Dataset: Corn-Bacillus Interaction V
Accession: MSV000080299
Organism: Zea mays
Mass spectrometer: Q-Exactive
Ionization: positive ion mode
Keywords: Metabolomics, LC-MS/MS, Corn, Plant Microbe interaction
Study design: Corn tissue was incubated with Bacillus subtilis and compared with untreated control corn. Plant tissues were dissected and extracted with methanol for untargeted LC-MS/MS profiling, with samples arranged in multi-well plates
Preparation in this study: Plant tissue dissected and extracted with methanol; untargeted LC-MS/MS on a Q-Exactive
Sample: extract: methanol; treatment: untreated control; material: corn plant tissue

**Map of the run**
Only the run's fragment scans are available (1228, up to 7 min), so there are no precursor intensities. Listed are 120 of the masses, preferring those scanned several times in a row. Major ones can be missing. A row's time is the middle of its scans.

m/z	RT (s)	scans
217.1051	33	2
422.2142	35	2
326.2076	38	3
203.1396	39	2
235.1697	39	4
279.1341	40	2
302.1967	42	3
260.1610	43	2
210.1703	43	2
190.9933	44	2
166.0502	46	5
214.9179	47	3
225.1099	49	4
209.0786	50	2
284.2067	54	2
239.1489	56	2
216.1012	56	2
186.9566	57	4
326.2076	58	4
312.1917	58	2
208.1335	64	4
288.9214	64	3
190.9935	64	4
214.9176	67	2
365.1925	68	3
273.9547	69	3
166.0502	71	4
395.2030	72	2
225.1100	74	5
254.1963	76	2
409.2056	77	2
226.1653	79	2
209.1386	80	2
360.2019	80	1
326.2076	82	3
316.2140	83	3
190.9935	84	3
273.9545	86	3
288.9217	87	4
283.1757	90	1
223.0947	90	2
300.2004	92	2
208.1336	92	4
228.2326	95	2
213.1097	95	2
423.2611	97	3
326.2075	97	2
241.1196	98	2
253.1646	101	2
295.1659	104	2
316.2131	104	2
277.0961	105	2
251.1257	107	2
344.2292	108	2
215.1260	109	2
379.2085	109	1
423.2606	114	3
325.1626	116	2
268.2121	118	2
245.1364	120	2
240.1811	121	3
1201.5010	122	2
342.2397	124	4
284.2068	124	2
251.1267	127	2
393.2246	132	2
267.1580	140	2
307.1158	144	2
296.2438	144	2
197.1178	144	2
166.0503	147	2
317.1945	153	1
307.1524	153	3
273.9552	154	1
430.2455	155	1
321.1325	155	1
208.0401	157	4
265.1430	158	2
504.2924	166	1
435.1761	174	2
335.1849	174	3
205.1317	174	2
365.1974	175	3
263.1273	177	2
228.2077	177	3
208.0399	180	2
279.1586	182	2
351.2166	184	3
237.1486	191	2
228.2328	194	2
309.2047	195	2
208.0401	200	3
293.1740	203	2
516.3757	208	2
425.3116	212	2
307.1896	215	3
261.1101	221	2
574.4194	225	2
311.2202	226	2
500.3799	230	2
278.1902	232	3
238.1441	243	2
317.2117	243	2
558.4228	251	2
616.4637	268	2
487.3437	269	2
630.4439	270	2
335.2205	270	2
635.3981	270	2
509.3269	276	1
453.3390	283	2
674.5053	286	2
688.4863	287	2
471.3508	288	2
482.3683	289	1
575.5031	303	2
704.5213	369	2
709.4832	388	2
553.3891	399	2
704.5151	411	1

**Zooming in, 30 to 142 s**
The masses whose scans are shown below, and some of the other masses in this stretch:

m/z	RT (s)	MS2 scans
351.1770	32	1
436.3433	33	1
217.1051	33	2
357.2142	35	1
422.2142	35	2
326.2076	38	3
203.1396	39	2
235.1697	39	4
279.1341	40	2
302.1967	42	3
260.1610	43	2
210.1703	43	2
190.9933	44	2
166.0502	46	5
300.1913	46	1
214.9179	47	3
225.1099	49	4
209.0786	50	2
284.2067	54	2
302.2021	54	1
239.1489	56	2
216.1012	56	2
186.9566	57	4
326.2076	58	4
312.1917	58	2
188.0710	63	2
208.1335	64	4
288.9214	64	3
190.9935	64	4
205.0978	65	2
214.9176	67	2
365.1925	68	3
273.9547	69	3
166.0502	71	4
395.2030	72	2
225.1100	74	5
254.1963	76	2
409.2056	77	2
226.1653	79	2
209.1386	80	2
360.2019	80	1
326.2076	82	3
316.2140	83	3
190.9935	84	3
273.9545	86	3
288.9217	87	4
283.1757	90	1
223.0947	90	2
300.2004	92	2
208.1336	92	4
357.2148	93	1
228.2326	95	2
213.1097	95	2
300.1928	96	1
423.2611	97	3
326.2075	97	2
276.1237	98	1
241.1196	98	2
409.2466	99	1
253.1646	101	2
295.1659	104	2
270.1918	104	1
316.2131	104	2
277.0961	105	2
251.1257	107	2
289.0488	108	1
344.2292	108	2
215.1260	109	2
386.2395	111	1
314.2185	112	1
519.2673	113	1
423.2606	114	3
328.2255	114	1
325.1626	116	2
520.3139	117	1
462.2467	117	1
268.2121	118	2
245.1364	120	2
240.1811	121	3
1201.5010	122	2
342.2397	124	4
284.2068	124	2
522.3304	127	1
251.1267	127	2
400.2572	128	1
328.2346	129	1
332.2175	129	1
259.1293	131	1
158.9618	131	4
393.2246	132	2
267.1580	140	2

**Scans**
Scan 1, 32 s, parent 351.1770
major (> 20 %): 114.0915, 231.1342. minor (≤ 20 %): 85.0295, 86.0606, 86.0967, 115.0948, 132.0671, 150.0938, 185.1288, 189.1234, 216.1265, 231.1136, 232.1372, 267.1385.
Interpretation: C14H27N2O8+; most likely C14H26N2O8 as [M+H]+. No structure assigned.
Chance of each structure for C14H26N2O8 [M+H]+:
- CC(NC(=O)C(NC1OC(CO)C(O)C(O)C1O)C(C)C)C(=O)O (in silico): 0.10
- something else: 0.90
Fragment ions:
- 231.1342 C10H19N2O4+
- 189.1234 C8H17N2O3+
- 185.1288 C9H17N2O2+
- 114.0915 C6H12NO+
- 86.0967 C5H12N+
- 85.0295 C4H5O2+

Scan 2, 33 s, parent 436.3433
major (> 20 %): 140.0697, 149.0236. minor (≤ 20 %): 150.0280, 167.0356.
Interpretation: Tentative composition C26H46NO4+. Class: Benzene and substituted derivatives.
Fragment ions:
- 149.0236 C8H5O3+
- 140.0697 C7H10NO2+

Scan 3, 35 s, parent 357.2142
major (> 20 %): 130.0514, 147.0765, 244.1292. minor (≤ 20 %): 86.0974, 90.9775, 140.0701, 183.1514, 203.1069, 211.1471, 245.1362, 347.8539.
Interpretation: [M+H]+ of C16H28N4O5; a weak lead is Ile-Pro-Gln, CCC(C)C(N)C(=O)N1CCCC1C(=O)NC(CCC(N)=O)C(=O)O or something close to it.
Chance of each structure for C16H28N4O5 [M+H]+:
- Ile-Pro-Gln, CCC(C)C(N)C(=O)N1CCCC1C(=O)NC(CCC(N)=O)C(=O)O: 0.38
- Leu-Pro-Gln, CC(C)CC(N)C(=O)N1CCCC1C(=O)NC(CCC(N)=O)C(=O)O: 0.20
- something else: 0.42
Fragment ions:
- 244.1292 C10H18N3O4+
- 147.0765 C5H11N2O3+
- 140.0701 C7H10NO2+
- 86.0974 C5H12N+

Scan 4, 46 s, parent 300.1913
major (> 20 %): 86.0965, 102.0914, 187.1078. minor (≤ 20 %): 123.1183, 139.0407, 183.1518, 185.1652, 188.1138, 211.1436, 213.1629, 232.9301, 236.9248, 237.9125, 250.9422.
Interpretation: C14H26N3O4+; most likely C14H25N3O4 as [M+H]+. No structure assigned.
Chance of each structure for C14H25N3O4 [M+H]+:
- Ile-Pro-Ala, CCC(C)C(N)C(=O)N1CCCC1C(=O)NC(C)C(=O)O: 0.17
- Leu-Pro-Ala, CC(C)CC(N)C(=O)N1CCCC1C(=O)NC(C)C(=O)O: 0.03
- something else: 0.80
Fragment ions:
- 211.1436 C11H19N2O2+
- 187.1078 C8H15N2O3+
- 185.1652 C10H21N2O+
- 102.0914 C5H12NO+
- 86.0965 C5H12N+

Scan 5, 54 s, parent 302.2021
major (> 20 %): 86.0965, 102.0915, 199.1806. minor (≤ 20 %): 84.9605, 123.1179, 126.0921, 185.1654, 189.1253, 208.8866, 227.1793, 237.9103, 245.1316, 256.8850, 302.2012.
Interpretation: Fragments with one fitting formula: 123.1179 C9H15+, 86.0965 C5H12N+.

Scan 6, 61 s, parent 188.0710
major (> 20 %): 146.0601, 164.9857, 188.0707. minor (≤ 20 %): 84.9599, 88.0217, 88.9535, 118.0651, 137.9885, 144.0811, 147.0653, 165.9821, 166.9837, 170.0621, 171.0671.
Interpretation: Composition C11H10NO2+; not identified further.
Fragment ions:
- 188.0707 precursor
- 146.0601 C9H8NO+
- 144.0811 C10H10N+
- 118.0651 C8H8N+

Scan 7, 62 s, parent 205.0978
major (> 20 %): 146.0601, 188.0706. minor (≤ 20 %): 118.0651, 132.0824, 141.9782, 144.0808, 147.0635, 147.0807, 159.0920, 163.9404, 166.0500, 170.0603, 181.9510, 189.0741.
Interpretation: Likely Tryptophan, NC(Cc1c[nH]c2ccccc12)C(=O)O (C11H12N2O2, [M+H]+).
Chance of each structure for C11H12N2O2 [M+H]+:
- Tryptophan, NC(Cc1c[nH]c2ccccc12)C(=O)O: 0.83
- something else: 0.17
Fragment ions:
- 188.0706 C11H10NO2+
- 170.0603 C11H8NO+
- 159.0920 C10H11N2+ tryptophan immonium
- 147.0807 C10H11O+
- 146.0601 C9H8NO+
- 144.0808 C10H10N+
- 118.0651 C8H8N+ (piece *c1c[nH]c2ccccc12)

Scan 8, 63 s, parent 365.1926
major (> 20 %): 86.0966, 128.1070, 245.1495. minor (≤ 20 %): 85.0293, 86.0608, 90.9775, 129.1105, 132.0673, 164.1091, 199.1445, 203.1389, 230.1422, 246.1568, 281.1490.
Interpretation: C15H29N2O8+; most likely C15H28N2O8 as [M+H]+. No structure assigned.
Fragment ions:
- 281.1490 C14H21N2O4+
- 245.1495 C11H21N2O4+
- 203.1389 C9H19N2O3+
- 199.1445 C10H19N2O2+
- 128.1070 C7H14NO+
- 86.0966 C5H12N+
- 86.0608 C4H8NO+
- 85.0293 C4H5O2+

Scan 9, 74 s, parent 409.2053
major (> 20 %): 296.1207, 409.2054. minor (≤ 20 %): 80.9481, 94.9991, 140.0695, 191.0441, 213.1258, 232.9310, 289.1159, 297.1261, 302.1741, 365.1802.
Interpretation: Composition C17H30N4NaO6+; not identified further.
Fragment ions:
- 409.2054 precursor
- 296.1207 C11H19N3NaO5+
- 213.1258 C13H18NaO+
- 140.0695 C5H8N4O+•

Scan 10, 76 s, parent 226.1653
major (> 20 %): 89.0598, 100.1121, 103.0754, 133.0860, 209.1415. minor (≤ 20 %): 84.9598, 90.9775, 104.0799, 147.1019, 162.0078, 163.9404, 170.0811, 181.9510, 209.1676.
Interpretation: Composition C9H24NO5+; not identified further.
Fragment ions:
- 147.1019 C7H15O3+
- 133.0860 C6H13O3+
- 103.0754 C5H11O2+
- 89.0598 C4H9O2+

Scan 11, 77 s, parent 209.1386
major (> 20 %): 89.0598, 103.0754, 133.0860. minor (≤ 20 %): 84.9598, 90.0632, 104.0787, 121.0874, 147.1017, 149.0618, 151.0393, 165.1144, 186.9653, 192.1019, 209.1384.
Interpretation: Likely COCCOCCOCCOCCO (C9H20O5, [M+H]+). Class: Organooxygen compounds.
Chance of each structure for C9H20O5 [M+H]+:
- COCCOCCOCCOCCO: 0.82
- something else: 0.18
Fragment ions:
- 209.1384 precursor
- 147.1017 C7H15O3+ (piece *CCOCCOCCOC)
- 133.0860 C6H13O3+
- 103.0754 C5H11O2+ (piece *CCOCCOC)
- 89.0598 C4H9O2+

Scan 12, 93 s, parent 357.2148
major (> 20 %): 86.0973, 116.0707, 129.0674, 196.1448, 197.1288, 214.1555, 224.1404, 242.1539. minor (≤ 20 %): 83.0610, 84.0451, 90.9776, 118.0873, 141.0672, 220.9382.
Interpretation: C16H29N4O5+; most likely C16H28N4O5 as [M+H]+. No structure assigned.
Chance of each structure for C16H28N4O5 [M+H]+:
- Gln-Leu-Pro, CC(C)CC(NC(=O)C(N)CCC(N)=O)C(=O)N1CCCC1C(=O)O: 0.46
- Gln-Ile-Pro, CCC(C)C(NC(=O)C(N)CCC(N)=O)C(=O)N1CCCC1C(=O)O: 0.12
- something else: 0.42
Fragment ions:
- 242.1539 C14H18N4+•
- 224.1404 C11H18N3O2+
- 214.1555 C10H20N3O2+
- 197.1288 C10H17N2O2+
- 196.1448 C10H18N3O+
- 118.0873 C5H12NO2+
- 116.0707 C5H10NO2+
- 86.0973 C5H12N+
- 84.0451 C4H6NO+
- 83.0610 C4H7N2+

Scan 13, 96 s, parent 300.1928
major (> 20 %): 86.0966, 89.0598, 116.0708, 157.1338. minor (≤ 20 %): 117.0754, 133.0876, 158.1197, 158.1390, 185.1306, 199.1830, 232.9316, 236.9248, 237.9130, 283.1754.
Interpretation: C14H26N3O4+; most likely C14H25N3O4 as [M+H]+. No structure assigned. Class: Carboxylic acids and derivatives.
Chance of each structure for C14H25N3O4 [M+H]+:
- Ala-Ile-Pro, CCC(C)C(NC(=O)C(C)N)C(=O)N1CCCC1C(=O)O: 0.07
- Leu-Ala-Pro, CC(C)CC(N)C(=O)NC(C)C(=O)N1CCCC1C(=O)O: 0.07
- Ala-Leu-Pro, CC(C)CC(NC(=O)C(C)N)C(=O)N1CCCC1C(=O)O: 0.03
- Ile-Ala-Pro, CCC(C)C(N)C(=O)NC(C)C(=O)N1CCCC1C(=O)O: 0.03
- something else: 0.80
Fragment ions:
- 157.1338 C8H17N2O+
- 116.0708 C5H10NO2+
- 86.0966 C5H12N+

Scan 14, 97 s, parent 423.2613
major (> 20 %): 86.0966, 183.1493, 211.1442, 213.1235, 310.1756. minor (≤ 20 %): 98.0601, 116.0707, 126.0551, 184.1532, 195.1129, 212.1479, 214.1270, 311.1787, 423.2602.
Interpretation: C21H35N4O5+; most likely C21H34N4O5 as [M+H]+. No structure assigned.
Chance of each structure for C21H34N4O5 [M+H]+:
- CC(C)CC(N)C(=O)N1CCCC1C(=O)N1CCCC1C(=O)N1CCCC1C(=O)O (in silico): 0.12
- CCC(C)C(N)C(=O)N1CCCC1C(=O)N1CCCC1C(=O)N1CCCC1C(=O)O (in silico): 0.09
- something else: 0.79
Fragment ions:
- 423.2602 precursor
- 310.1756 C15H24N3O4+
- 213.1235 C10H17N2O3+
- 211.1442 C11H19N2O2+
- 195.1129 C10H15N2O2+
- 183.1493 C10H19N2O+
- 126.0551 C6H8NO2+
- 116.0707 C5H10NO2+
- 98.0601 C5H8NO+
- 86.0966 C5H12N+

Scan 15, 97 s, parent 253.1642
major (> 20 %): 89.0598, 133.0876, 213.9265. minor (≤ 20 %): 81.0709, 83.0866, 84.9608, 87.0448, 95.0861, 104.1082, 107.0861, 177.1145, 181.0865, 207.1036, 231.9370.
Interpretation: C11H25O6+; most likely C11H24O6 as [M+H]+. No structure assigned. Class: Organooxygen compounds.
Chance of each structure for C11H24O6 [M+H]+:
- 2,5,8,11,14-Pentaoxahexadecan-16-ol, COCCOCCOCCOCCOCCO: 0.16
- something else: 0.84
Fragment ions:
- 107.0861 C8H11+
- 95.0861 C7H11+
- 89.0598 C4H9O2+
- 87.0448 C4H7O2+
- 83.0866 C6H11+
- 81.0709 C6H9+

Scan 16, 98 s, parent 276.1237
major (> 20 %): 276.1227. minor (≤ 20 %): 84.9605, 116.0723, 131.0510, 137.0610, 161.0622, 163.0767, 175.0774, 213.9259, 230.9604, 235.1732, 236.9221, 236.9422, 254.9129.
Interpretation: C15H18NO4+; most likely C15H17NO4 as [M+H]+. No structure assigned.

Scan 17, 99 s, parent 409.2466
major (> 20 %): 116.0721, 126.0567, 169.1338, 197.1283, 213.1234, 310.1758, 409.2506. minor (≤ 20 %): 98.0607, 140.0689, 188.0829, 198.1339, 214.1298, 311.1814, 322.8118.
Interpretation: C20H33N4O5+; most likely C20H32N4O5 as [M+H]+. No structure assigned.
Chance of each structure for C20H32N4O5 [M+H]+:
- CC(C)C(N)C(=O)N1CCCC1C(=O)N1CCCC1C(=O)N1CCCC1C(=O)O (in silico): 0.22
- something else: 0.78
Fragment ions:
- 310.1758 C15H24N3O4+
- 213.1234 C10H17N2O3+
- 197.1283 C10H17N2O2+
- 188.0829 C10H10N3O+
- 169.1338 C9H17N2O+
- 140.0689 C5H8N4O+•
- 98.0607 C5H8NO+

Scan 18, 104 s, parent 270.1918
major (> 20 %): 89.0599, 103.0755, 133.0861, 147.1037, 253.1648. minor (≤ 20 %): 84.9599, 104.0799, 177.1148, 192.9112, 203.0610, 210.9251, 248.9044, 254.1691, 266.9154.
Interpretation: Elutes with scan 15, and the two masses fit one molecule, C11H24O6, as [M+H]+ there and [M+NH4]+ here. So this ion is probably C11H28NO6+.
Fragment ions:
- 253.1648 C11H25O6+
- 133.0861 C6H13O3+
- 103.0755 C5H11O2+
- 89.0599 C4H9O2+

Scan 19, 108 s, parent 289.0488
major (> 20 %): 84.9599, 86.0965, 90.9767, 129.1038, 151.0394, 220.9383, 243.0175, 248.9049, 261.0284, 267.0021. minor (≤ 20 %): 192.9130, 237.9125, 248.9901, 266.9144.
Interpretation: Fragments with one fitting formula: 86.0965 C5H12N+.

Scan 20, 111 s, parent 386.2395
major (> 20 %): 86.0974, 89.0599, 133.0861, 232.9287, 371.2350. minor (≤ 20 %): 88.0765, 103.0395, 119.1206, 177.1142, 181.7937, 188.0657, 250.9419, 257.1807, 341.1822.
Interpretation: Tentative composition C16H36NO9+. This spectrum alone may not be enough to confirm it.
Fragment ions:
- 341.1822 C14H29O9+
- 133.0861 C6H13O3+
- 103.0395 C4H7O3+
- 89.0599 C4H9O2+

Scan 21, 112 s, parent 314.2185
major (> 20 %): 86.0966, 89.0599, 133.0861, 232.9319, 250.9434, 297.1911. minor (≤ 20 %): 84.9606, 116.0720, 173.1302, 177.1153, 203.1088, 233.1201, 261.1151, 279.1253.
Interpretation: Composition C13H32NO7+; not identified further.
Fragment ions:
- 297.1911 C13H29O7+
- 133.0861 C6H13O3+
- 89.0599 C4H9O2+

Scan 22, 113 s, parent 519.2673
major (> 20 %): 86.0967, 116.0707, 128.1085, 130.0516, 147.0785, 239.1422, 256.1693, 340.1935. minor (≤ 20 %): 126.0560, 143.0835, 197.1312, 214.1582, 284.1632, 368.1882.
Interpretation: Fragments with one fitting formula: 126.0560 C6H8NO2+, 116.0707 C5H10NO2+, 86.0967 C5H12N+.

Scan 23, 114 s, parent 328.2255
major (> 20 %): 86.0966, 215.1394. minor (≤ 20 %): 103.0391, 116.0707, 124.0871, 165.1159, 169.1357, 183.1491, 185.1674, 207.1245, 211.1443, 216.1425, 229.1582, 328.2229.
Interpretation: C16H30N3O4+; most likely C16H29N3O4 as [M+H]+. No structure assigned.
Chance of each structure for C16H29N3O4 [M+H]+:
- Ile-Pro-Val, CCC(C)C(N)C(=O)N1CCCC1C(=O)NC(C(=O)O)C(C)C: 0.45
- Leu-Pro-Val, CC(C)CC(N)C(=O)N1CCCC1C(=O)NC(C(=O)O)C(C)C: 0.07
- something else: 0.48
Fragment ions:
- 328.2229 precursor
- 215.1394 C10H19N2O3+
- 211.1443 C11H19N2O2+
- 207.1245 C12H17NO2+•
- 183.1491 C10H19N2O+
- 165.1159 C10H15NO+•
- 124.0871 C6H10N3+
- 116.0707 C5H10NO2+
- 103.0391 C4H7O3+
- 86.0966 C5H12N+

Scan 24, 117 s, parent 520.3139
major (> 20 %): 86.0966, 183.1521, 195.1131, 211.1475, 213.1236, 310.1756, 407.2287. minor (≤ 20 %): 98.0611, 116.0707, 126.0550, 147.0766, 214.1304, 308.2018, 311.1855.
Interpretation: C26H42N5O6+; most likely C26H41N5O6 as [M+H]+. No structure assigned.
Chance of each structure for C26H41N5O6 [M+H]+:
- CCC(C)C(N)C(=O)N1CCCC1C(=O)N1CCCC1C(=O)N1CCCC1C(=O)N1CCCC1C(=O)O (in silico): 0.12
- CC(C)CC(N)C(=O)N1CCCC1C(=O)N1CCCC1C(=O)N1CCCC1C(=O)N1CCCC1C(=O)O (in silico): 0.08
- something else: 0.80
Fragment ions:
- 407.2287 C20H31N4O5+
- 310.1756 C15H24N3O4+
- 308.2018 C21H26NO+
- 214.1304 C8H16N5O2+
- 213.1236 C10H17N2O3+
- 211.1475 C16H19+
- 195.1131 C10H15N2O2+
- 147.0766 C5H11N2O3+
- 126.0550 C6H8NO2+
- 116.0707 C5H10NO2+
- 98.0611 C5H8NO+
- 86.0966 C5H12N+

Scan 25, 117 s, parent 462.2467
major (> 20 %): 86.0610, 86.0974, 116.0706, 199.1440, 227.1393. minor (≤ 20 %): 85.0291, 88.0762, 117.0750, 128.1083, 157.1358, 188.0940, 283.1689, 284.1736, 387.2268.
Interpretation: C20H36N3O9+; most likely C20H35N3O9 as [M+H]+. No structure assigned. Class: Carboxylic acids and derivatives.
Fragment ions:
- 283.1689 C19H23O2+
- 227.1393 C11H19N2O3+
- 199.1440 C10H19N2O2+
- 116.0706 C5H10NO2+
- 88.0762 C4H10NO+
- 86.0974 C5H12N+
- 86.0610 C4H8NO+
- 85.0291 C4H5O2+

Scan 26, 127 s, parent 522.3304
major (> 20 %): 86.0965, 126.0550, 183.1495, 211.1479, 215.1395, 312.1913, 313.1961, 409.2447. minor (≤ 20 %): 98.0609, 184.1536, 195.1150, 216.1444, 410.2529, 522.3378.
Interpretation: C26H44N5O6+; most likely C26H43N5O6 as [M+H]+. No structure assigned.
Chance of each structure for C26H43N5O6 [M+H]+:
- CCC(C)C(N)C(=O)N1CCCC1C(=O)N1CCCC1C(=O)N1CCCC1C(=O)NC(C(=O)O)C(C)C (in silico): 0.08
- CC(C)CC(N)C(=O)N1CCCC1C(=O)N1CCCC1C(=O)N1CCCC1C(=O)NC(C(=O)O)C(C)C (in silico): 0.08
- something else: 0.84
Fragment ions:
- 409.2447 C20H33N4O5+
- 312.1913 C15H26N3O4+
- 215.1395 C10H19N2O3+
- 211.1479 C16H19+
- 183.1495 C10H19N2O+
- 126.0550 C6H8NO2+
- 98.0609 C5H8NO+
- 86.0965 C5H12N+

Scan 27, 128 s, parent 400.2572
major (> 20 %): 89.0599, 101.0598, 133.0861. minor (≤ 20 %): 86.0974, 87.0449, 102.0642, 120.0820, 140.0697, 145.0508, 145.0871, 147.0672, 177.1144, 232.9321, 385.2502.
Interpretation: C17H38NO9+; most likely C17H34O9 as [M+NH4]+. No structure assigned.
Chance of each structure for C17H34O9 [M+NH4]+:
- OCCOCCOCCOCCOCCOCCOCCOCC1CO1: 0.08
- CCC(=O)OCCOCCOCCOCCOCCOCCOCCO (in silico): 0.06
- CCOC(=O)CCOCCOCCOCCOCCOCCOCCO: 0.04
- O=CCCOCCOCCOCCOCCOCCOCCOCCO (in silico): 0.04
- CC(=O)COCCOCCOCCOCCOCCOCCOCCO (in silico): 0.03
- something else: 0.75
Fragment ions:
- 177.1144 C11H15NO+•
- 145.0871 C7H13O3+
- 133.0861 C6H13O3+
- 101.0598 C5H9O2+
- 89.0599 C4H9O2+
- 87.0449 C4H7O2+

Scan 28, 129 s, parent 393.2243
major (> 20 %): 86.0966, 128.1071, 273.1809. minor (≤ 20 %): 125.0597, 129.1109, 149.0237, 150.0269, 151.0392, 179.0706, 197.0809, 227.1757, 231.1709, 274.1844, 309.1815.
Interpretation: C17H33N2O8+; most likely C17H32N2O8 as [M+H]+. No structure assigned. Class: Carboxylic acids and derivatives.
Fragment ions:
- 309.1815 C16H25N2O4+
- 273.1809 C13H25N2O4+
- 231.1709 C11H23N2O3+
- 227.1757 C12H23N2O2+
- 197.0809 C10H13O4+
- 179.0706 C10H11O3+
- 151.0392 C8H7O3+
- 149.0237 C8H5O3+
- 128.1071 C7H14NO+
- 125.0597 C7H9O2+
- 86.0966 C5H12N+

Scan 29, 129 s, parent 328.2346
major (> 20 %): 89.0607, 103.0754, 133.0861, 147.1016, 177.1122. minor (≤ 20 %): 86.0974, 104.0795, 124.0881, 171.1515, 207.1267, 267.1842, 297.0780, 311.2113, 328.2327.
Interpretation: C14H34NO7+; most likely C14H30O7 as [M+NH4]+. No structure assigned.
Chance of each structure for C14H30O7 [M+NH4]+:
- COCCOCCOCCOCCOCCOCCOC: 0.16
- COCCOCCOCCOCCCOCCOCCO: 0.08
- CCOCCOCCOCCOCCOCCOCCO: 0.03
- something else: 0.73
Fragment ions:
- 328.2327 precursor
- 177.1122 C8H17O4+
- 147.1016 C7H15O3+
- 133.0861 C6H13O3+
- 103.0754 C5H11O2+
- 89.0607 C4H9O2+

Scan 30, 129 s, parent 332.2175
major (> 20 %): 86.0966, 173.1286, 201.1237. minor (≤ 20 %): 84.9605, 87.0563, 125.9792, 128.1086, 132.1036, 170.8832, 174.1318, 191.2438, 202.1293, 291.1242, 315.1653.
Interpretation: C15H30N3O5+; most likely C15H29N3O5 as [M+H]+. No structure assigned. Class: Carboxylic acids and derivatives.
Chance of each structure for C15H29N3O5 [M+H]+:
- Ser-Ile-Ile, CCC(C)C(NC(=O)C(NC(=O)C(N)CO)C(C)CC)C(=O)O: 0.16
- Ser-Ile-Leu, CCC(C)C(NC(=O)C(N)CO)C(=O)NC(CC(C)C)C(=O)O: 0.10
- Ser-Leu-Leu, CC(C)CC(NC(=O)C(CC(C)C)NC(=O)C(N)CO)C(=O)O: 0.04
- Ser-Leu-Ile, CCC(C)C(NC(=O)C(CC(C)C)NC(=O)C(N)CO)C(=O)O: 0.04
- something else: 0.66
Fragment ions:
- 201.1237 C9H17N2O3+
- 173.1286 C8H17N2O2+
- 87.0563 C3H7N2O+
- 86.0966 C5H12N+

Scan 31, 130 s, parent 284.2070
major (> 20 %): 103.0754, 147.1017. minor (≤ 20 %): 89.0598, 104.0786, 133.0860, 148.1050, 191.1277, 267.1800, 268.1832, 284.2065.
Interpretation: C12H30NO6+; most likely C12H26O6 as [M+NH4]+. No structure assigned. Class: Organooxygen compounds.
Fragment ions:
- 284.2065 precursor
- 267.1800 C12H27O6+
- 147.1017 C7H15O3+
- 133.0860 C6H13O3+
- 103.0754 C5H11O2+
- 89.0598 C4H9O2+

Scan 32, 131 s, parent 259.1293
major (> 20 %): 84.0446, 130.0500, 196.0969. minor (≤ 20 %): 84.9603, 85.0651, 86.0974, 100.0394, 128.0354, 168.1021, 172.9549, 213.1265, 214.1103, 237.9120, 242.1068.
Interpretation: C11H19N2O5+; most likely C11H18N2O5 as [M+H]+. No structure assigned. Class: Carboxylic acids and derivatives.
Fragment ions:
- 196.0969 C10H14NO3+
- 168.1021 C9H14NO2+
- 130.0500 C5H8NO3+
- 100.0394 C4H6NO2+
- 86.0974 C5H12N+
- 85.0651 C5H9O+
- 84.0446 C4H6NO+

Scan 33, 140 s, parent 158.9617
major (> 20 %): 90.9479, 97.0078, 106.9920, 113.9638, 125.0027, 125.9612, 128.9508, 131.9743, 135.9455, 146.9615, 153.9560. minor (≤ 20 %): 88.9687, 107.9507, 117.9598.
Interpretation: Likely salt cluster ion.

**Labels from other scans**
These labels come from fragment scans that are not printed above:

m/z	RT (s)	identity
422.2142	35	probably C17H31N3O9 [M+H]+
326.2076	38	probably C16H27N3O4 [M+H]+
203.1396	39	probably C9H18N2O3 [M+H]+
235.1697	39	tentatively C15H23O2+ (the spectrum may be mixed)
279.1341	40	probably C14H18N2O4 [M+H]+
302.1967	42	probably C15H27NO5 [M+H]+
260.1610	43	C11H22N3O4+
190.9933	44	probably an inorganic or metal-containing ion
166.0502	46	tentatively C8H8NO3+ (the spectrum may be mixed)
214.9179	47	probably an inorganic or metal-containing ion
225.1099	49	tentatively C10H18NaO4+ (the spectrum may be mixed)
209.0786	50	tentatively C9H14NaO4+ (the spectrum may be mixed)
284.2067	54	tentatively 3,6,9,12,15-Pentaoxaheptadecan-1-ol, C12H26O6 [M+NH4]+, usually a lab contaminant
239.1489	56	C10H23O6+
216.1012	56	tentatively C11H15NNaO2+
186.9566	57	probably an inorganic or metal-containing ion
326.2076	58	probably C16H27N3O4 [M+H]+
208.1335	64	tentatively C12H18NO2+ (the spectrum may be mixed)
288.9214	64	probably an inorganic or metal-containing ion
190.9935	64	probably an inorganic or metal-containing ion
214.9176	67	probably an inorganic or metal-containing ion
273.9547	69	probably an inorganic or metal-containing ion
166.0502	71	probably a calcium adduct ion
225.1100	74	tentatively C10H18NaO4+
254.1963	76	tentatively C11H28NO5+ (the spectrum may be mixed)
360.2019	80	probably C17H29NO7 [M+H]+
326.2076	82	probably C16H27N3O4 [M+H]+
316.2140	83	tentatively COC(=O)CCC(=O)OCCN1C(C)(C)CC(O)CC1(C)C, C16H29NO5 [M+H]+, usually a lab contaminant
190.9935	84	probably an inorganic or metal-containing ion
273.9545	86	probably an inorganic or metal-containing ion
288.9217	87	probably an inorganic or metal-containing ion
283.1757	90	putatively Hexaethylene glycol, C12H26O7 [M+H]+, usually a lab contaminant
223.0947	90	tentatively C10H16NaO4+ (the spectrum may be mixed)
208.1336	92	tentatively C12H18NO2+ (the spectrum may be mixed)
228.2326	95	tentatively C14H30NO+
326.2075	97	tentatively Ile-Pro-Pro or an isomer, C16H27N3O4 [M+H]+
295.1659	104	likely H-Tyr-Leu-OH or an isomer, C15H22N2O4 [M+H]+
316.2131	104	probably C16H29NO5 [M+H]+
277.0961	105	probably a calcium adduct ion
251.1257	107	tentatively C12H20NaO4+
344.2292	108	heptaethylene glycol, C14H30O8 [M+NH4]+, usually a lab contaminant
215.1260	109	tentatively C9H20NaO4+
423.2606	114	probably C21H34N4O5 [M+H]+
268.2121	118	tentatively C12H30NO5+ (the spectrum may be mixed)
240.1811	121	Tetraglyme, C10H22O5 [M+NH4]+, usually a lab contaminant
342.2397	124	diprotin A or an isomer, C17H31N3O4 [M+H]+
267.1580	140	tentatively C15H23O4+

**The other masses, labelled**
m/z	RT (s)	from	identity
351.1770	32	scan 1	probably C14H26N2O8 [M+H]+
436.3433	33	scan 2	tentatively C26H46NO4+
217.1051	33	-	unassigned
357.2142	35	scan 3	tentatively Ile-Pro-Gln or an isomer, C16H28N4O5 [M+H]+
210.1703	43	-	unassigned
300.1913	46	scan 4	probably C14H25N3O4 [M+H]+
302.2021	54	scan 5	unassigned
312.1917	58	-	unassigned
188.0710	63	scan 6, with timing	probably [M+H-NH3]+ of the molecule that gives 205.0978 (likely Tryptophan)
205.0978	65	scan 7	likely Tryptophan, C11H12N2O2 [M+H]+
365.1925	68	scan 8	probably C15H28N2O8 [M+H]+
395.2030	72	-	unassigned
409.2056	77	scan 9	C17H30N4NaO6+
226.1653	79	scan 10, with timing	probably [M+NH4]+ of the molecule that gives 209.1386 (likely COCCOCCOCCOCCO), usually a lab contaminant
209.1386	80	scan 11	likely COCCOCCOCCOCCO, C9H20O5 [M+H]+, usually a lab contaminant
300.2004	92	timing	probably [M+NH4]+ of the molecule that gives 283.1757 (putatively Hexaethylene glycol), usually a lab contaminant
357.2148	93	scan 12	probably C16H28N4O5 [M+H]+
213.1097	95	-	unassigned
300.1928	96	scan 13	probably C14H25N3O4 [M+H]+
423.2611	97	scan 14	probably C21H34N4O5 [M+H]+
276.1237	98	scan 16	probably C15H17NO4 [M+H]+
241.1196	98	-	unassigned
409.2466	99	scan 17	probably C20H32N4O5 [M+H]+
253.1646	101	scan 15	probably C11H24O6 [M+H]+
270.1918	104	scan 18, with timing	probably [M+NH4]+ of the molecule that gives 253.1646 (C11H24O6)
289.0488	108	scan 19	unassigned
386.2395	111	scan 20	tentatively C16H36NO9+
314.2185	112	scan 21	C13H32NO7+
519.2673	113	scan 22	unassigned
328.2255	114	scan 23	probably C16H29N3O4 [M+H]+
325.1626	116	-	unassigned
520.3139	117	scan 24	probably C26H41N5O6 [M+H]+
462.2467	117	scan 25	probably C20H35N3O9 [M+H]+
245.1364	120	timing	probably [M+Na]+ of the molecule that gives 240.1811 (Tetraglyme), usually a lab contaminant
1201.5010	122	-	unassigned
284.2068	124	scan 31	probably C12H26O6 [M+NH4]+, in a PEG-type series, so probably a contaminant
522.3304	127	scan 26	probably C26H43N5O6 [M+H]+
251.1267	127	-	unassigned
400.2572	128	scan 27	probably C17H34O9 [M+NH4]+
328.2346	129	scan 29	probably C14H30O7 [M+NH4]+, in a PEG-type series, so probably a contaminant
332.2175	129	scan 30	probably C15H29N3O5 [M+H]+
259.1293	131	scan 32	probably C11H18N2O5 [M+H]+
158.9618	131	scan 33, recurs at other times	probably a salt cluster ion (perhaps background, or a peak's tail)
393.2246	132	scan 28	probably C17H32N2O8 [M+H]+

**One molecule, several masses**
- At 65 s, 2 masses probably come from one molecule, likely Tryptophan (C11H12N2O2): 205.0978 [M+H]+ and 188.0710 [M+H-NH3]+.
- At 80 s, 2 masses probably come from one molecule, likely COCCOCCOCCOCCO (C9H20O5), usually a lab contaminant: 209.1386 [M+H]+ and 226.1653 [M+NH4]+.
- At 90 s, 2 masses probably come from one molecule, putatively Hexaethylene glycol (C12H26O7), usually a lab contaminant: 283.1757 [M+H]+ and 300.2004 [M+NH4]+.
- At 101 s, 2 masses probably come from one molecule, C11H24O6: 253.1646 [M+H]+ and 270.1918 [M+NH4]+.
- At 121 s, 2 masses probably come from one molecule, Tetraglyme (C10H22O5), usually a lab contaminant: 240.1811 [M+NH4]+ and 245.1364 [M+Na]+.